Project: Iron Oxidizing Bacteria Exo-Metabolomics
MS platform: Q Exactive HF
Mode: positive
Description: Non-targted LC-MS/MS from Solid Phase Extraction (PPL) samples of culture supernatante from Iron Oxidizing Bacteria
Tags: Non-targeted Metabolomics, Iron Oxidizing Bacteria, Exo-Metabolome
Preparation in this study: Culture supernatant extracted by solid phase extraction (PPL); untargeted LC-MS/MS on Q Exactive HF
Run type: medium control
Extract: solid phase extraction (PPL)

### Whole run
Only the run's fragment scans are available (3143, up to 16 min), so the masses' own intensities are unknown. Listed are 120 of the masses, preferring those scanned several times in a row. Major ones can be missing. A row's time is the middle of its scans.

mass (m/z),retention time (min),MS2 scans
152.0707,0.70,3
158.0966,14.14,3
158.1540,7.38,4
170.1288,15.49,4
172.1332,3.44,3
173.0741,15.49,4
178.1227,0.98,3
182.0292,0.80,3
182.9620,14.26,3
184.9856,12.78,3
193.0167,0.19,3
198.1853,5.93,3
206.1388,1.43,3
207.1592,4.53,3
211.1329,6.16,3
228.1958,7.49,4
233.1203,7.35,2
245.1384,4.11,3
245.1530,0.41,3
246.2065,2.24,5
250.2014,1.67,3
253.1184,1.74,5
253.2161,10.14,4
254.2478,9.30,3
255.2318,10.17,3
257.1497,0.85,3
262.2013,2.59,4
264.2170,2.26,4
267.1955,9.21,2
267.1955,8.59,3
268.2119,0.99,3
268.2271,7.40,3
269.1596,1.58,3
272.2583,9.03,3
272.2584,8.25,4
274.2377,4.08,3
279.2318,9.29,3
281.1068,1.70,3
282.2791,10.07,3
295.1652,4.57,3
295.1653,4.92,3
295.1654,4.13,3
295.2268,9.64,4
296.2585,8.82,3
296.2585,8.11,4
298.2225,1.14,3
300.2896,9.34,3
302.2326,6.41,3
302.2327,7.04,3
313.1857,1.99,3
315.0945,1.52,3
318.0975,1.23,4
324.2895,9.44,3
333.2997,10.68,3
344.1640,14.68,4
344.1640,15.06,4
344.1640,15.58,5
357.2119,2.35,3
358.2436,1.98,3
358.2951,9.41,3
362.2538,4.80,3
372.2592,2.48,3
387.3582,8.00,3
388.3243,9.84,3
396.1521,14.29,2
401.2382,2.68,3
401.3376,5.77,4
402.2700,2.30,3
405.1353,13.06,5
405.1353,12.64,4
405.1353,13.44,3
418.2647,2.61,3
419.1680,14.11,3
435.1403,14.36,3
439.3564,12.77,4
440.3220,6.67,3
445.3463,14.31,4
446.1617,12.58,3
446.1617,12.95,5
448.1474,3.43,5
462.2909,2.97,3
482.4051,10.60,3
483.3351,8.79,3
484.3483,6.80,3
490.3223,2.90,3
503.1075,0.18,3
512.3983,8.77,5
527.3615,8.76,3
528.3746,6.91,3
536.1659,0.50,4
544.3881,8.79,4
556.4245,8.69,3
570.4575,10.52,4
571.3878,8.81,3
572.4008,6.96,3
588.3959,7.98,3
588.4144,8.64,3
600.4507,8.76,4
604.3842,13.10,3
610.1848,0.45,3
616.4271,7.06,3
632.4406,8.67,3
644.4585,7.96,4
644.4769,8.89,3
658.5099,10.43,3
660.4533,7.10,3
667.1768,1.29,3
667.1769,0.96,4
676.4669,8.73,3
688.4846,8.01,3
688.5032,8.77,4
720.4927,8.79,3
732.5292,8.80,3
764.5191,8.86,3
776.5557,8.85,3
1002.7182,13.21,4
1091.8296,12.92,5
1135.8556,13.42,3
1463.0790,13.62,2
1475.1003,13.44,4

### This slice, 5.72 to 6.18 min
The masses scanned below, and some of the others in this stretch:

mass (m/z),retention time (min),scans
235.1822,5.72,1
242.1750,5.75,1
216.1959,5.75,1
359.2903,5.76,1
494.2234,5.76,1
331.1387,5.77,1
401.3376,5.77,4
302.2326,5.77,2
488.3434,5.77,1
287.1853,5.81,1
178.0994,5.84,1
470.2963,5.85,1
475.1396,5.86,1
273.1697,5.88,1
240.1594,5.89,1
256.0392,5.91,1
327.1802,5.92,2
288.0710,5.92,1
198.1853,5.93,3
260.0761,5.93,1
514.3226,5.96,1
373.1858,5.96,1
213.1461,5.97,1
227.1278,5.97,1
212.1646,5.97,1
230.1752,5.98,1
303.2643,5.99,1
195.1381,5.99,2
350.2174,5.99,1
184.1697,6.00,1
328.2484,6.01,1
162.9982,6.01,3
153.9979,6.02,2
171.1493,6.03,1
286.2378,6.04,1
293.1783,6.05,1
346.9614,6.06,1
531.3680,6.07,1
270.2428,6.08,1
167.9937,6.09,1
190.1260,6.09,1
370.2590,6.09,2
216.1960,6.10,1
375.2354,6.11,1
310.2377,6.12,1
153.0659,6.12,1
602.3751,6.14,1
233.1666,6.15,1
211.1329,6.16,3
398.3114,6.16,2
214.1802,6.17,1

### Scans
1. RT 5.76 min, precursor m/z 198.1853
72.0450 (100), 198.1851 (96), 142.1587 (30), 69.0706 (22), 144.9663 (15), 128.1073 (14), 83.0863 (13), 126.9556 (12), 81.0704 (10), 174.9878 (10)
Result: C12H24NO+; most likely C12H23NO as [M+H]+. No structure assigned. (p = 0.75).
Peak formulas, by exact mass: 69.0706 = C5H9+ (C7H15NO lost); 72.0450 = C3H6NO+ (C9H18 lost); 81.0704 = C6H9+ (C6H15NO lost); 83.0863 = C6H11+ (C6H13NO lost); 128.1073 = C7H14NO+ (C5H10 lost); 142.1587 = C9H20N+ (C3H4O lost); 198.1851 = C12H24NO+ (precursor)

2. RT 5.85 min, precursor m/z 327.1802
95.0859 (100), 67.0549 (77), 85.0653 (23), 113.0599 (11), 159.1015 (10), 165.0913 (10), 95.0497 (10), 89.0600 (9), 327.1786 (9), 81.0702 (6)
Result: Ion formula C17H27O6+; adduct and structure open. (p = 0.94).
Peak formulas, by exact mass: 67.0549 = C5H7+; 81.0702 = C6H9+; 85.0653 = C5H9O+; 89.0600 = C4H9O2+; 95.0497 = C6H7O+; 95.0859 = C7H11+; 113.0599 = C6H9O2+; 159.1015 = C8H15O3+ (C9H12O3 lost); 165.0913 = C10H13O2+ (C7H14O4 lost); 327.1786 = C17H27O6+ (precursor)

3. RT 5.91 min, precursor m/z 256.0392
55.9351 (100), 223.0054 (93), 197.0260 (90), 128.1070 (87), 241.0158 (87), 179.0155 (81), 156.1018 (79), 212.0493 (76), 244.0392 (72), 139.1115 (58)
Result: Neutral losses: CO2 to 212.0493.

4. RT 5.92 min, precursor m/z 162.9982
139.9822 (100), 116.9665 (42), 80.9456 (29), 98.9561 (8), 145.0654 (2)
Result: Reads as inorganic or metal-containing ion. (p = 0.80)

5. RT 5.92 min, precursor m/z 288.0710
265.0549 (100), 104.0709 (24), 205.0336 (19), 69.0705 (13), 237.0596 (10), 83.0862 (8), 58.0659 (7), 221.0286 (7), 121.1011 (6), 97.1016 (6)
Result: By mass alone: 104.0709 C4H10NO2+, 83.0862 C6H11+, 69.0705 C5H9+.

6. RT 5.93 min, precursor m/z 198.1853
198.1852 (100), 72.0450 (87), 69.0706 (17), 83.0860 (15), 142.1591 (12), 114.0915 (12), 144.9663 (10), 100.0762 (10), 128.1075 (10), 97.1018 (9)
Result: C12H24NO+; most likely C12H23NO as [M+H]+. No structure assigned. (p = 0.73).
Peak formulas, by exact mass: 69.0706 = C5H9+ (C7H15NO lost); 72.0450 = C3H6NO+ (C9H18 lost); 83.0860 = C6H11+ (C6H13NO lost); 97.1018 = C7H13+ (C5H11NO lost); 100.0762 = C5H10NO+ (C7H14 lost); 114.0915 = C6H12NO+ (C6H12 lost); 128.1075 = C7H14NO+ (C5H10 lost); 142.1591 = C9H20N+ (C3H4O lost); 198.1852 = C12H24NO+ (precursor)

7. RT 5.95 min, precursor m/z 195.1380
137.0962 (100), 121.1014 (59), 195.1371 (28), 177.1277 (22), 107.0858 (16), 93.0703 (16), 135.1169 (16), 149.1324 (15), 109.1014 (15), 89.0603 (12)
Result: Ion formula C12H19O2+; adduct and structure open. (p = 1.00).
Peak formulas, by exact mass: 93.0703 = C7H9+ (C5H10O2 lost); 107.0858 = C8H11+ (C4H8O2 lost); 109.1014 = C8H13+ (C4H6O2 lost); 121.1014 = C9H13+ (C3H6O2 lost); 135.1169 = C10H15+ (C2H4O2 lost); 137.0962 = C9H13O+ (C3H6O lost); 149.1324 = C11H17+ (CH2O2 lost); 177.1277 = C12H17O+ (H2O lost); 195.1371 = C12H19O2+ (precursor)

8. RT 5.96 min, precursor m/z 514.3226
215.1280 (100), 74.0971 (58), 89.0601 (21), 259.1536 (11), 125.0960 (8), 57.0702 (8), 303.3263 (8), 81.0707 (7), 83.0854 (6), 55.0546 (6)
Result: Candidate ion formulas, none certain: C23H48NO11+, score 0.73. Assuming C23H48NO11+: peaks explained: 215.1280 C11H19O4+, 125.0960 C8H13O+, 89.0601 C4H9O2+, 83.0854 C6H11+, 81.0707 C6H9+, 57.0702 C4H9+, 55.0546 C4H7+.

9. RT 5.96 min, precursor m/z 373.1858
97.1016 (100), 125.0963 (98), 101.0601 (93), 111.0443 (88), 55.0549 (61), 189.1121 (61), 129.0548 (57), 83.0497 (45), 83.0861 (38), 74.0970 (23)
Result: By mass alone: 129.0548 C6H9O3+, 125.0963 C8H13O+, 111.0443 C6H7O2+, 101.0601 C5H9O2+, 97.1016 C7H13+, 83.0861 C6H11+, 83.0497 C5H7O+, 74.0970 C4H12N+.

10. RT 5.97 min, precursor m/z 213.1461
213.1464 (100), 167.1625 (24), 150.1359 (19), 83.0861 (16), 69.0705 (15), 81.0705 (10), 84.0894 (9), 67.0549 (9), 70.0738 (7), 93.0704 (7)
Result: Unknown.

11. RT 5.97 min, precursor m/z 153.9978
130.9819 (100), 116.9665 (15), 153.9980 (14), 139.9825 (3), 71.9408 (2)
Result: Reads as inorganic or metal-containing ion. (p = 0.80)

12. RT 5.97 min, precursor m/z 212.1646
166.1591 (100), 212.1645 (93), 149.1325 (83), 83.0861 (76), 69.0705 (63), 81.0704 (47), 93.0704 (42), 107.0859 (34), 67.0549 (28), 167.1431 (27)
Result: Ion formula C12H22NO2+; adduct and structure open. (p = 1.00).
Peak formulas, by exact mass: 67.0549 = C5H7+ (C7H15NO2 lost); 69.0705 = C5H9+ (C7H13NO2 lost); 81.0704 = C6H9+ (C6H13NO2 lost); 83.0861 = C6H11+ (C6H11NO2 lost); 93.0704 = C7H9+ (C5H13NO2 lost); 107.0859 = C8H11+ (C4H11NO2 lost); 149.1325 = C11H17+ (CH5NO2 lost); 166.1591 = C11H20N+ (CH2O2 lost); 167.1431 = C11H19O+ (CH3NO lost); 212.1645 = C12H22NO2+ (precursor)

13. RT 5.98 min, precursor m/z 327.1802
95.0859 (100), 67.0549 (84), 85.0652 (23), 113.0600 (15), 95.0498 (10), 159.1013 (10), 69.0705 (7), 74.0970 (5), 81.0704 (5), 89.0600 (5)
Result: Ion formula C17H27O6+; adduct and structure open. (p = 0.94).
Peak formulas, by exact mass: 67.0549 = C5H7+; 69.0705 = C5H9+; 81.0704 = C6H9+; 85.0652 = C5H9O+; 89.0600 = C4H9O2+; 95.0498 = C6H7O+; 95.0859 = C7H11+; 113.0600 = C6H9O2+; 159.1013 = C8H15O3+ (C9H12O3 lost)

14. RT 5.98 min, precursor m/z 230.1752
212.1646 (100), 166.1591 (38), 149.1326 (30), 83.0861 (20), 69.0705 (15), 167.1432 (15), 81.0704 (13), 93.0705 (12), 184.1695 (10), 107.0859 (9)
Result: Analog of Dodecanedioic acid (O=C(O)CCCCCCCCCCC(=O)O); mass difference -0.9840, +HN -O. Ion C12H24NO3+, neutral C12H23NO3. The scaffold is a hypothesis.
Peak formulas, by exact mass: 69.0705 = C5H9+ (C7H15NO3 lost); 81.0704 = C6H9+ (C6H15NO3 lost); 83.0861 = C6H11+ (C6H13NO3 lost); 93.0705 = C7H9+; 107.0859 = C8H11+; 149.1326 = C11H17+; 166.1591 = C11H20N+ (CH2O2 + H2O lost); 167.1432 = C11H19O+ (CH5NO2 lost); 184.1695 = C11H22NO+ (CH2O2 lost); 212.1646 = C12H22NO2+ (H2O lost)

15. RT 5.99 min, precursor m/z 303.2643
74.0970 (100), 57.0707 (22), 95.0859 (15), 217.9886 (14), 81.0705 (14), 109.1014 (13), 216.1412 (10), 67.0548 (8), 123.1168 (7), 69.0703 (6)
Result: Ion formula probably C16H35N2O3+. This ion alone may not settle the call. (p = 0.85).
Peak formulas, by exact mass: 57.0707 = C4H9+; 67.0548 = C5H7+; 69.0703 = C5H9+; 74.0970 = C4H12N+; 81.0705 = C6H9+; 95.0859 = C7H11+; 109.1014 = C8H13+; 123.1168 = C9H15+

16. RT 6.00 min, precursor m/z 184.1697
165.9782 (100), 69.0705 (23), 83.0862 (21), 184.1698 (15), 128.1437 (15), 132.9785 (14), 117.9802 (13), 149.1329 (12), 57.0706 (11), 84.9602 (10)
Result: Ion formula C11H22NO+; adduct and structure open.

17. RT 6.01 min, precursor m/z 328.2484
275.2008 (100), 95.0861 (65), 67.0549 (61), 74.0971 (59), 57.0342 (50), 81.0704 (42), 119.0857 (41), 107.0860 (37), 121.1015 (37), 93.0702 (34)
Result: Ion formula C18H34NO4+; adduct and structure open. (p = 1.00).
Peak formulas, by exact mass: 57.0342 = C3H5O+; 67.0549 = C5H7+; 81.0704 = C6H9+; 93.0702 = C7H9+; 95.0861 = C7H11+; 107.0860 = C8H11+; 119.0857 = C9H11+; 121.1015 = C9H13+; 275.2008 = C18H27O2+ (2 H2O + NH3 lost)

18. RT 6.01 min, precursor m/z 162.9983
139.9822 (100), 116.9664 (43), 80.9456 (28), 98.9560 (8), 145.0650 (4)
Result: Reads as inorganic or metal-containing ion. (p = 0.80)

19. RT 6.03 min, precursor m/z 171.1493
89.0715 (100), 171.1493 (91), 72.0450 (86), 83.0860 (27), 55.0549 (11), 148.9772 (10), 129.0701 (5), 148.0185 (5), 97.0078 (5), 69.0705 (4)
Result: Tentatively 3-Cyclohexyl-1,1-dimethylurea, CN(C)C(=O)NC1CCCCC1 (C9H18N2O, [M+H]+). (p = 0.50).
Candidates for C9H18N2O [M+H]+, with the chance of each: 3-Cyclohexyl-1,1-dimethylurea, CN(C)C(=O)NC1CCCCC1 (50%); other (50%)
Peak formulas, by exact mass: 55.0549 = C4H7+ (C5H12N2O lost); 69.0705 = C5H9+ (C4H10N2O lost); 72.0450 = C3H6NO+ (C6H13N lost); 83.0860 = C6H11+ (C3H8N2O lost); 89.0715 = C3H9N2O+ (C6H10 lost); 171.1493 = C9H19N2O+ (precursor)

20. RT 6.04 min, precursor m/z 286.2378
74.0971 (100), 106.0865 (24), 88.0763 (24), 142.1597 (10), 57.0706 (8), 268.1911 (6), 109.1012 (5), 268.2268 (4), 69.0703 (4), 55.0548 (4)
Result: Ion formula C16H32NO3+; adduct and structure open. (p = 1.00).
Peak formulas, by exact mass: 57.0706 = C4H9+; 74.0971 = C4H12N+; 88.0763 = C4H10NO+ (C12H22O2 lost); 106.0865 = C4H12NO2+ (C12H20O lost); 109.1012 = C8H13+ (C8H19NO3 lost); 142.1597 = C9H20N+ (C7H12O3 lost)

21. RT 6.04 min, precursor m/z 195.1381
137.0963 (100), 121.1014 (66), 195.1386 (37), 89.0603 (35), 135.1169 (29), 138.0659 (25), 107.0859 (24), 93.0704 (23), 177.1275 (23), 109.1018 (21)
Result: Ion formula C12H19O2+; adduct and structure open. (p = 1.00).
Peak formulas, by exact mass: 93.0704 = C7H9+ (C5H10O2 lost); 107.0859 = C8H11+ (C4H8O2 lost); 109.1018 = C8H13+ (C4H6O2 lost); 121.1014 = C9H13+ (C3H6O2 lost); 135.1169 = C10H15+ (C2H4O2 lost); 137.0963 = C9H13O+ (C3H6O lost); 177.1275 = C12H17O+ (H2O lost); 195.1386 = C12H19O2+ (precursor)

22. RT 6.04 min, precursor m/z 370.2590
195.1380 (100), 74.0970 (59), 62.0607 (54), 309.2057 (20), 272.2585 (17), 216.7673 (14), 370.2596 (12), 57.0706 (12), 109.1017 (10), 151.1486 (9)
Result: Ion formula C20H36NO5+; adduct and structure open. (p = 0.99).
Peak formulas, by exact mass: 57.0706 = C4H9+; 62.0607 = C2H8NO+; 74.0970 = C4H12N+; 109.1017 = C8H13+; 151.1486 = C11H19+; 195.1380 = C12H19O2+ (C8H17NO3 lost); 272.2585 = C16H34NO2+ (C4H2O3 lost); 370.2596 = C20H36NO5+ (precursor)

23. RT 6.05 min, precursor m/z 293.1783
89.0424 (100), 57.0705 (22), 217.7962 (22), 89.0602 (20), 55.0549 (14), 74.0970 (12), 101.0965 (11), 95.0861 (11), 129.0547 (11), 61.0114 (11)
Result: By mass alone: 101.0965 C6H13O+, 95.0861 C7H11+, 89.0602 C4H9O2+, 74.0970 C4H12N+, 57.0705 C4H9+. Often a marker: 89.0602 (polyethylene glycol unit); isomers are possible.

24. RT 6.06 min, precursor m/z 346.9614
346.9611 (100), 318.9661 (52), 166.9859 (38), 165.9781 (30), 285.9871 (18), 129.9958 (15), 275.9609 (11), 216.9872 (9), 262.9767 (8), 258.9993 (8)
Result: No confident match or formula.

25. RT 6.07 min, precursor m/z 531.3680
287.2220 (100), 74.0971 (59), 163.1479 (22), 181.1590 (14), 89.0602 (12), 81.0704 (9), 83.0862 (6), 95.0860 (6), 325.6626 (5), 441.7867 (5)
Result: Ion formula probably C32H51O6+. (p = 0.64).
Peak formulas, by exact mass: 81.0704 = C6H9+; 83.0862 = C6H11+; 95.0860 = C7H11+; 163.1479 = C12H19+; 181.1590 = C12H21O+; 287.2220 = C16H31O4+

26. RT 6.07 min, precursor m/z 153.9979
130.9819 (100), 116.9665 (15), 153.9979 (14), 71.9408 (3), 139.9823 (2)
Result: Reads as inorganic or metal-containing ion. (p = 0.80)

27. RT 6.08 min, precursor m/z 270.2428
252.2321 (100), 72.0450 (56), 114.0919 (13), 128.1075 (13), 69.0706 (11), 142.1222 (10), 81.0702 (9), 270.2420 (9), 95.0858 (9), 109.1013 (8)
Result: Tentatively the lipid FA 14:1;O amide of dimethylamine (C16H31NO2, [M+H]+). (p = 0.72).
Peak formulas, by exact mass: 69.0706 = C5H9+; 72.0450 = C3H6NO+ (C13H26O lost); 81.0702 = C6H9+ (C10H23NO2 lost); 95.0858 = C7H11+ (C9H21NO2 lost); 109.1013 = C8H13+ (C8H19NO2 lost); 114.0919 = C6H12NO+ (C10H20O lost); 128.1075 = C7H14NO+ (C9H18O lost); 142.1222 = C8H16NO+ (C8H16O lost); 252.2321 = C16H30NO+ (H2O lost); 270.2420 = C16H32NO2+ (precursor)

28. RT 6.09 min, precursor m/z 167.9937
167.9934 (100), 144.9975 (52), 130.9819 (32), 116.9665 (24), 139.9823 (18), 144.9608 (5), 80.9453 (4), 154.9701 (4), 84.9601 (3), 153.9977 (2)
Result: Reads as inorganic or metal-containing ion. (p = 0.65)

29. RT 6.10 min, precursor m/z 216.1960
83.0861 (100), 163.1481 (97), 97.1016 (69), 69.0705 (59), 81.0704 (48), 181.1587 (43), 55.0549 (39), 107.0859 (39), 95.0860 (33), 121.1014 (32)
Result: Ion formula C12H26NO2+; adduct and structure open. (p = 1.00). Class: Fatty Acyls.
Peak formulas, by exact mass: 55.0549 = C4H7+ (C8H19NO2 lost); 69.0705 = C5H9+ (C7H17NO2 lost); 81.0704 = C6H9+; 83.0861 = C6H11+ (C6H15NO2 lost); 95.0860 = C7H11+; 97.1016 = C7H13+ (C5H13NO2 lost); 107.0859 = C8H11+; 121.1014 = C9H13+; 163.1481 = C12H19+ (2 H2O + NH3 lost); 181.1587 = C12H21O+ (H2O + NH3 lost)

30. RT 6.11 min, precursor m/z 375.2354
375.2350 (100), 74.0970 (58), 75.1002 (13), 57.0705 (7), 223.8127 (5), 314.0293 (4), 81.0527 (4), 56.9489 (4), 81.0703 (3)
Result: By mass alone: 81.0703 C6H9+, 74.0970 C4H12N+, 57.0705 C4H9+.

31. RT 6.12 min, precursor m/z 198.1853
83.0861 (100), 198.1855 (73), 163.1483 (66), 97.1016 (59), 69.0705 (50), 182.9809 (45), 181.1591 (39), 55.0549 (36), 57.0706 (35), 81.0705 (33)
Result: Ion formula C12H24NO+; adduct and structure open. (p = 1.00). Class: Fatty Acyls.
Peak formulas, by exact mass: 55.0549 = C4H7+ (C8H17NO lost); 57.0706 = C4H9+ (C8H15NO lost); 69.0705 = C5H9+ (C7H15NO lost); 81.0705 = C6H9+ (C6H15NO lost); 83.0861 = C6H11+ (C6H13NO lost); 97.1016 = C7H13+ (C5H11NO lost); 163.1483 = C12H19+ (H2O + NH3 lost); 181.1591 = C12H21O+ (NH3 lost); 198.1855 = C12H24NO+ (precursor)

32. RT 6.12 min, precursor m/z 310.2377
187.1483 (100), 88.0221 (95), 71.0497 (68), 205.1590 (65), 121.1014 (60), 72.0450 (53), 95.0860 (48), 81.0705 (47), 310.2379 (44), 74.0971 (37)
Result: Ion formula C18H32NO3+; adduct and structure open. (p = 0.96).
Peak formulas, by exact mass: 71.0497 = C4H7O+; 72.0450 = C3H6NO+; 74.0971 = C4H12N+; 81.0705 = C6H9+; 95.0860 = C7H11+; 121.1014 = C9H13+ (C9H19NO3 lost); 205.1590 = C14H21O+ (C4H11NO2 lost); 310.2379 = C18H32NO3+ (precursor)

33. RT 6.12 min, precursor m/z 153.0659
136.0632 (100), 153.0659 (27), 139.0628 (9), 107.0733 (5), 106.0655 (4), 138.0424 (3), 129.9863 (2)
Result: C7H9N2O2+; most likely C7H8N2O2 as [M+H]+. No structure assigned. (p = 1.00). Class: Benzene and substituted derivatives.
Candidates for C7H8N2O2 [M+H]+, with the chance of each: N-methyl-4-nitroaniline, CNc1ccc([N+](=O)[O-])cc1 (44%); 2-Methyl-4-nitroaniline, Cc1cc([N+](=O)[O-])ccc1N (21%); Amino-nitro-toluene, Cc1ccc([N+](=O)[O-])cc1N (19%); other (16%)
Peak formulas, by exact mass: 136.0632 = C7H8N2O+•; 153.0659 = C7H9N2O2+ (precursor)

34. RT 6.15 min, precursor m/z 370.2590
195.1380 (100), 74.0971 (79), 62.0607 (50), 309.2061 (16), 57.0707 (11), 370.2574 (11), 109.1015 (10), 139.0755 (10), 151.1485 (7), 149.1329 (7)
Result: Ion formula C20H36NO5+; adduct and structure open. (p = 0.99).
Peak formulas, by exact mass: 57.0707 = C4H9+; 62.0607 = C2H8NO+; 74.0971 = C4H12N+; 109.1015 = C8H13+; 139.0755 = C8H11O2+; 149.1329 = C11H17+; 151.1485 = C11H19+; 195.1380 = C12H19O2+ (C8H17NO3 lost); 370.2574 = C20H36NO5+ (precursor)

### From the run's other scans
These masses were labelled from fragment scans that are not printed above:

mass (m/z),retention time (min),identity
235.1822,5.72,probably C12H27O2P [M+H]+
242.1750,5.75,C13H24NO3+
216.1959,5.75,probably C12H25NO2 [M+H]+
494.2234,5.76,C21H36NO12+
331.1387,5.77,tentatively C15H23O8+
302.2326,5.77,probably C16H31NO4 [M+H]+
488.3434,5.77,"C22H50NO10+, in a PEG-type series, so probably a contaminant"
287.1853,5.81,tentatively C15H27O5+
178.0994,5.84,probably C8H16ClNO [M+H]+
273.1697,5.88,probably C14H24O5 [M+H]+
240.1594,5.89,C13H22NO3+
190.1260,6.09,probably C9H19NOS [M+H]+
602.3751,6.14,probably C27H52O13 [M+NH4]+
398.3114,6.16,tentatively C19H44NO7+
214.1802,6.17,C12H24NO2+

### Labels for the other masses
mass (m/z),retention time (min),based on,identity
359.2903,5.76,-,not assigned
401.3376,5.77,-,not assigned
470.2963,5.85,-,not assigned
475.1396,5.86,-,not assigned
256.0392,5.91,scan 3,not assigned
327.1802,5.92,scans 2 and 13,C17H27O6+
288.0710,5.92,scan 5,not assigned
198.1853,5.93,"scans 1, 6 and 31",probably C12H23NO [M+H]+
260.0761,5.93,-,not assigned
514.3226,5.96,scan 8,not assigned
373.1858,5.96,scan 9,not assigned
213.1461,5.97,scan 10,not assigned
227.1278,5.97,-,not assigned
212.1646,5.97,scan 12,C12H22NO2+
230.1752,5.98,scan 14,C12H24NO3+
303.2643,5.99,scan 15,tentatively C16H35N2O3+
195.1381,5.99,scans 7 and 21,C12H19O2+
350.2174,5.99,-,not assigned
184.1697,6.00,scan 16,probably C11H22NO+
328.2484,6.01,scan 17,C18H34NO4+
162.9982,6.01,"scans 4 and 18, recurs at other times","probably an inorganic or metal-containing ion (perhaps background, or a peak's tail)"
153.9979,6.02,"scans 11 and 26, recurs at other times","probably an inorganic or metal-containing ion (perhaps background, or a peak's tail)"
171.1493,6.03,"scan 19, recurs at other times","tentatively 3-Cyclohexyl-1,1-dimethylurea, C9H18N2O [M+H]+ (perhaps background, or a peak's tail)"
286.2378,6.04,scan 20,C16H32NO3+
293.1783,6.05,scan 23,not assigned
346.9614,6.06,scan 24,not assigned
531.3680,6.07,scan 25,tentatively C32H51O6+
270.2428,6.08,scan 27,"tentatively FA 14:1;O amide of dimethylamine, C16H31NO2 [M+H]+"
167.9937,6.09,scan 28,probably an inorganic or metal-containing ion
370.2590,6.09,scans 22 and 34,C20H36NO5+
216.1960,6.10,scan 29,C12H26NO2+
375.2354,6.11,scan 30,not assigned
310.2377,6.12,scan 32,C18H32NO3+
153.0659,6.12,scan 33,probably C7H8N2O2 [M+H]+
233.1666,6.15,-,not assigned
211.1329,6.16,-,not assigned